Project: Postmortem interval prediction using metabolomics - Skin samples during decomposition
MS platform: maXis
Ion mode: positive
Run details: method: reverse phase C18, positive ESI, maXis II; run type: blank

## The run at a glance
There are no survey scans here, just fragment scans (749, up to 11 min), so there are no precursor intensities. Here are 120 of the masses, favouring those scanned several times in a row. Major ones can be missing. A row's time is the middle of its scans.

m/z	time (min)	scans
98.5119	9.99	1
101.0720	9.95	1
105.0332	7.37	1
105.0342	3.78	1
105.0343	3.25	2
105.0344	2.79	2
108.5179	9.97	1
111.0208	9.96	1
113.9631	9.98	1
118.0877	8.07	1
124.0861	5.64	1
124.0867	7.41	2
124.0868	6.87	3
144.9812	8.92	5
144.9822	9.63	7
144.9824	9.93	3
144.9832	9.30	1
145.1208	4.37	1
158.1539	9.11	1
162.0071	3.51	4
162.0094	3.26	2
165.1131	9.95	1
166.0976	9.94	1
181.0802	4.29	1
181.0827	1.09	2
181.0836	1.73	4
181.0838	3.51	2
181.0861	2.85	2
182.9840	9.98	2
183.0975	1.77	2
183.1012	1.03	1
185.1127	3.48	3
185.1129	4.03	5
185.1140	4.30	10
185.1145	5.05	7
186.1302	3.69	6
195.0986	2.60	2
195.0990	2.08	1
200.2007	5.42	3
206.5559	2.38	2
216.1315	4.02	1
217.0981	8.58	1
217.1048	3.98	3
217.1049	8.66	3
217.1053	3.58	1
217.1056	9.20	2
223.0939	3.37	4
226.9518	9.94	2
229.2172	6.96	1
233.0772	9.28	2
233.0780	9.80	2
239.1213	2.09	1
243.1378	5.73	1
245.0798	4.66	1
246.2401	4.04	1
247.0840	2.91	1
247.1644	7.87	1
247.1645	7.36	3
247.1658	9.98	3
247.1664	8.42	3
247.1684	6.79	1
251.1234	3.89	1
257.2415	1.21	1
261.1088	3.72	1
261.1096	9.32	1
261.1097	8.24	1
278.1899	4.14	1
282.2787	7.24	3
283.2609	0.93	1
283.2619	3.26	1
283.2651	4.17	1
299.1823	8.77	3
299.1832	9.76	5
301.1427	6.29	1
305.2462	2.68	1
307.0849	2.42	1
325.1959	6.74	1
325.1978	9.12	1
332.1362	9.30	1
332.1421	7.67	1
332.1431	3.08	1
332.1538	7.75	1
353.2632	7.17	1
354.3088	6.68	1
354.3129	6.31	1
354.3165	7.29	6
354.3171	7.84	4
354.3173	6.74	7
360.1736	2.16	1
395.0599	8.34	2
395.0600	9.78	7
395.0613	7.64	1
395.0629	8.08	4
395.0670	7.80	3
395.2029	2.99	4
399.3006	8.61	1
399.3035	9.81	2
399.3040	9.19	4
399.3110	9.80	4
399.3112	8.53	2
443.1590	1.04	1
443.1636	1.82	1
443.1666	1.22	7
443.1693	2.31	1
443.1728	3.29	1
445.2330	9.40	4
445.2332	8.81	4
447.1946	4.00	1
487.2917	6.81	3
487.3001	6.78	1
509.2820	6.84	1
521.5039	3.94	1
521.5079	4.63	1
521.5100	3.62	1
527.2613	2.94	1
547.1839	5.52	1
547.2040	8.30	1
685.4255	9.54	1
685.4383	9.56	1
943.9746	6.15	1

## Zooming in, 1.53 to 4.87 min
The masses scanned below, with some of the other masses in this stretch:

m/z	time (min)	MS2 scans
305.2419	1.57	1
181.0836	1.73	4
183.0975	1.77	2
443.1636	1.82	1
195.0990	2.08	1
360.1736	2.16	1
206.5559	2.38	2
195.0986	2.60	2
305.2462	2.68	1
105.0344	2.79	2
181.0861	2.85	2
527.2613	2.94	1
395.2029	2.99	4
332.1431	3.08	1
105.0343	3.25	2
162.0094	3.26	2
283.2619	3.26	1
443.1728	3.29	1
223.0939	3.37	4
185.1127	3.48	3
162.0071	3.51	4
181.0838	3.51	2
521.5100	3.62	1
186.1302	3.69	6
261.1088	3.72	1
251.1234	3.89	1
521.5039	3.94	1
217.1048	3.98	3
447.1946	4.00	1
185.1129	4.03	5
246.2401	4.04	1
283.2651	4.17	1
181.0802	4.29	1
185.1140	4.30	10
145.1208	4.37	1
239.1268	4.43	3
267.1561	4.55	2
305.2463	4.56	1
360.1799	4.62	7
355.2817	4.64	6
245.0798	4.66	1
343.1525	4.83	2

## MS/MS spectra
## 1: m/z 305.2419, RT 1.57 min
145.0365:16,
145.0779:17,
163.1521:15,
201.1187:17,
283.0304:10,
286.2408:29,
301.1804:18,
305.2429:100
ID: Composition C18H34NaO2+; not identified further. Another ion of the same compound would help confirm this.

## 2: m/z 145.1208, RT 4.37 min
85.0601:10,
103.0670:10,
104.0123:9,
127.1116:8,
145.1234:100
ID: Tentative composition C8H17O2+. A better scan would help confirm this.

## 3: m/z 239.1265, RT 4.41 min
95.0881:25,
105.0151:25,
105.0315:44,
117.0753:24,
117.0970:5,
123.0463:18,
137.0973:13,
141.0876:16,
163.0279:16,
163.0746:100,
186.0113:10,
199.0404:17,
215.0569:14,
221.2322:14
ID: Composition C13H19O4+; not identified further. A better scan would help confirm this. Some main peaks are unassigned, so the spectrum may be mixed.

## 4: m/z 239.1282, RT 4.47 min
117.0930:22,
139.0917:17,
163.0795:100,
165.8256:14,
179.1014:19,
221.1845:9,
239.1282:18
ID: Composition C13H19O4+; not identified further. A better scan would help confirm this. Some main peaks are unassigned, so the spectrum may be mixed.

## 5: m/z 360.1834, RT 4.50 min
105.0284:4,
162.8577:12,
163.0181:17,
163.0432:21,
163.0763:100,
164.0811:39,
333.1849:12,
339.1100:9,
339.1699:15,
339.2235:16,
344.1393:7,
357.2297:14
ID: Composition C20H26NO5+; not identified further. A better scan would help confirm this. Confidence 0.95.
Peak assignments:
m/z 163.0763 C10H11O2+ loss of C10H15NO3

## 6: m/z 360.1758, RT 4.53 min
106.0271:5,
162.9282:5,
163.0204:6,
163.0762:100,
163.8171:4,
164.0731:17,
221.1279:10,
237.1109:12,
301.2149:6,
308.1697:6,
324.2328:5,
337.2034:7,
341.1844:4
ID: Composition C20H26NO5+; not identified further. A better scan would help confirm this. Confidence 0.94.
Peak assignments:
m/z 106.0271 C6H4NO+
m/z 163.0762 C10H11O2+ loss of C10H15NO3
m/z 237.1109 C13H17O4+ loss of C7H9NO

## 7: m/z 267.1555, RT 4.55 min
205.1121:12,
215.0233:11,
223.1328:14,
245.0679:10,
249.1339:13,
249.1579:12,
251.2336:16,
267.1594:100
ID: Tentative composition C15H23O4+. A better scan would help confirm this.

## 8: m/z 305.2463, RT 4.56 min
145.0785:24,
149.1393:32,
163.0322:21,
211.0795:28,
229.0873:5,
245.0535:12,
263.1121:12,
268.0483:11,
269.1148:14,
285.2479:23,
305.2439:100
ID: Composition C18H34NaO2+; not identified further. Another ion of the same compound would help confirm this.

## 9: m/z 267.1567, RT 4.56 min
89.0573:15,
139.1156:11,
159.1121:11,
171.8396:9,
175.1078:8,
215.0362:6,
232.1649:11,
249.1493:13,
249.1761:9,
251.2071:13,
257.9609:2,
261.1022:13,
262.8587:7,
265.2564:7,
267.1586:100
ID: Tentative composition C15H23O4+. A better scan would help confirm this.

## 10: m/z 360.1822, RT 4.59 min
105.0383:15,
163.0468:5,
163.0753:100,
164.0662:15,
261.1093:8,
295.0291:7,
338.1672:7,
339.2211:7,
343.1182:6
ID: [M+NH4]+ of C20H22O5; probably Di(propylene glycol) dibenzoate, CC(COCC(C)OC(=O)c1ccccc1)OC(=O)c1ccccc1 or a near isomer. Confidence 0.79. Class: Benzene and substituted derivatives. A better scan would help confirm this.
Peak assignments:
m/z 163.0753 C10H11O2+ loss of C10H15NO3
Structure candidates for C20H22O5 [M+NH4]+, most likely first:
Di(propylene glycol) dibenzoate, CC(COCC(C)OC(=O)c1ccccc1)OC(=O)c1ccccc1: 0.46
2-(2-benzoyloxypropoxy)propyl benzoate, CC(COC(=O)c1ccccc1)OCC(C)OC(=O)c1ccccc1: 0.19
2-(1-benzoyloxypropan-2-yloxy)propyl benzoate, CC(COC(=O)c1ccccc1)OC(C)COC(=O)c1ccccc1: 0.09
3-(3-benzoyloxypropoxy)propyl benzoate, O=C(OCCCOCCCOC(=O)c1ccccc1)c1ccccc1: 0.08
other: 0.18

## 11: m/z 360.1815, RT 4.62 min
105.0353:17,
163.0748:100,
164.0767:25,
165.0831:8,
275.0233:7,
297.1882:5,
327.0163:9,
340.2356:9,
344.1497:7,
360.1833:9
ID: Tentatively Di(propylene glycol) dibenzoate, CC(COCC(C)OC(=O)c1ccccc1)OC(=O)c1ccccc1 (C20H22O5, [M+NH4]+). Confidence 0.61.
Peak assignments:
m/z 105.0353 C7H5O+
m/z 163.0748 C10H11O2+ loss of C10H15NO3
m/z 344.1497 C19H22NO5+ loss of CH4
m/z 360.1833 precursor
Structure candidates for C20H22O5 [M+NH4]+, most likely first:
Di(propylene glycol) dibenzoate, CC(COCC(C)OC(=O)c1ccccc1)OC(=O)c1ccccc1: 0.61
2-(2-benzoyloxypropoxy)propyl benzoate, CC(COC(=O)c1ccccc1)OCC(C)OC(=O)c1ccccc1: 0.14
2-(1-benzoyloxypropan-2-yloxy)propyl benzoate, CC(COC(=O)c1ccccc1)OC(C)COC(=O)c1ccccc1: 0.06
3-(3-benzoyloxypropoxy)propyl benzoate, O=C(OCCCOCCCOC(=O)c1ccccc1)c1ccccc1: 0.04
other: 0.15

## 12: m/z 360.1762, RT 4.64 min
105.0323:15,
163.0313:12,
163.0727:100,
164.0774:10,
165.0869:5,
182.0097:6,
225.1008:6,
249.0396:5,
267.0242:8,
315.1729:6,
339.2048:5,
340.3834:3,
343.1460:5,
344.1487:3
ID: Tentative composition C20H26NO5+. A better scan would help confirm this. Some main peaks are unassigned, so the spectrum may be mixed.

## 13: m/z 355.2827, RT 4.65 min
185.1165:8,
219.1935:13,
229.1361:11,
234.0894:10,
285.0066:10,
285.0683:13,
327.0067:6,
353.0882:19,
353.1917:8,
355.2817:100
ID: Tentative composition C21H39O4+.

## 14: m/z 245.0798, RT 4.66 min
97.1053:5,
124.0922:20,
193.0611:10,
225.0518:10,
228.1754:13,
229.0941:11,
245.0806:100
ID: Tentative composition C12H14NaO4+. Another ion of the same compound would help confirm this.

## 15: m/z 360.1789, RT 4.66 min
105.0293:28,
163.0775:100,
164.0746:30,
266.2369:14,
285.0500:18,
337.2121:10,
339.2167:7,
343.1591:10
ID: Tentative composition C20H26NO5+. A better scan would help confirm this. Some main peaks are unassigned, so the spectrum may be mixed.

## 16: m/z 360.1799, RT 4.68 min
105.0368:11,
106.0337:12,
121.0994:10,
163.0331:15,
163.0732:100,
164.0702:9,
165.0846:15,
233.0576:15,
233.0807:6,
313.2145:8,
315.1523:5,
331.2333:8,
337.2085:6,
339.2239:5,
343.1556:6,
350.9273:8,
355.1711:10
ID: Tentative composition C20H26NO5+. A better scan would help confirm this. Some main peaks are unassigned, so the spectrum may be mixed.

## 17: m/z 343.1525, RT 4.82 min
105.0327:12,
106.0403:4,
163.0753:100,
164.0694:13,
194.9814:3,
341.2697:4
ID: Tentatively Di(propylene glycol) dibenzoate, CC(COCC(C)OC(=O)c1ccccc1)OC(=O)c1ccccc1 (C20H22O5, [M+H]+). Confidence 0.59. Class: Benzene and substituted derivatives.
Peak assignments:
m/z 105.0327 C7H5O+
m/z 163.0753 C10H11O2+ loss of C10H12O3
Structure candidates for C20H22O5 [M+H]+, most likely first:
Di(propylene glycol) dibenzoate, CC(COCC(C)OC(=O)c1ccccc1)OC(=O)c1ccccc1: 0.59
2-(2-benzoyloxypropoxy)propyl benzoate, CC(COC(=O)c1ccccc1)OCC(C)OC(=O)c1ccccc1: 0.11
3-(3-benzoyloxypropoxy)propyl benzoate, O=C(OCCCOCCCOC(=O)c1ccccc1)c1ccccc1: 0.10
2-(1-benzoyloxypropan-2-yloxy)propyl benzoate, CC(COC(=O)c1ccccc1)OC(C)COC(=O)c1ccccc1: 0.09
other: 0.11

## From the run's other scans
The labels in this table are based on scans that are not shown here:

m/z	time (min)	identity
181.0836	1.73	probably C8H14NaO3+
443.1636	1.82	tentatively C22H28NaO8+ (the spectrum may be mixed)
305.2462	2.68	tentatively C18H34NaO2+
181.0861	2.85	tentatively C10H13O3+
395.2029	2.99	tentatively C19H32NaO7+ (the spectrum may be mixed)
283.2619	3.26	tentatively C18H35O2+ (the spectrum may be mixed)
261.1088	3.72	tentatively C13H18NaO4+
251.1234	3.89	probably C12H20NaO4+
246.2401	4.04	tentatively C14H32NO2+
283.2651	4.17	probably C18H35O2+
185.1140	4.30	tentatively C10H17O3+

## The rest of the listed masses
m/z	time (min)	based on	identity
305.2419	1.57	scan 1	probably C18H34NaO2+
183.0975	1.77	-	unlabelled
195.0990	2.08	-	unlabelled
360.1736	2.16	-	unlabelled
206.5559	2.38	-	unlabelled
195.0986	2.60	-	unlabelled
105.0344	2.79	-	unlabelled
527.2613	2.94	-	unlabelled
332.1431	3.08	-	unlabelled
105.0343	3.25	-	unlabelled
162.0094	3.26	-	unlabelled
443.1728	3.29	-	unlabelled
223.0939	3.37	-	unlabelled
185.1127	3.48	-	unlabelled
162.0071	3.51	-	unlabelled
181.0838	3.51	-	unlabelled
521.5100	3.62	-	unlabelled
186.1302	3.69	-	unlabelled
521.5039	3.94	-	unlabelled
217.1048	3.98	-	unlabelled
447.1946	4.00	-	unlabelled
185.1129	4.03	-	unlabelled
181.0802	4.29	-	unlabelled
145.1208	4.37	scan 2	tentatively C8H17O2+
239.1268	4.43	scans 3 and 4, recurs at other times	probably C13H19O4+ (the spectrum may be mixed) (perhaps background, or a peak's tail)
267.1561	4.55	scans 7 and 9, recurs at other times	tentatively C15H23O4+ (perhaps background, or a peak's tail)
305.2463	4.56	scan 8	probably C18H34NaO2+
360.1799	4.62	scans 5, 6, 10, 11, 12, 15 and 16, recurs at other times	likely Di(propylene glycol) dibenzoate or an isomer, C20H22O5 [M+NH4]+, usually a lab contaminant (perhaps background, or a peak's tail)
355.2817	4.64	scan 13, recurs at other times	tentatively C21H39O4+ (perhaps background, or a peak's tail)
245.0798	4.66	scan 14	tentatively C12H14NaO4+
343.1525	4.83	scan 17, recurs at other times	tentatively Di(propylene glycol) dibenzoate, C20H22O5 [M+H]+, usually a lab contaminant (perhaps background, or a peak's tail)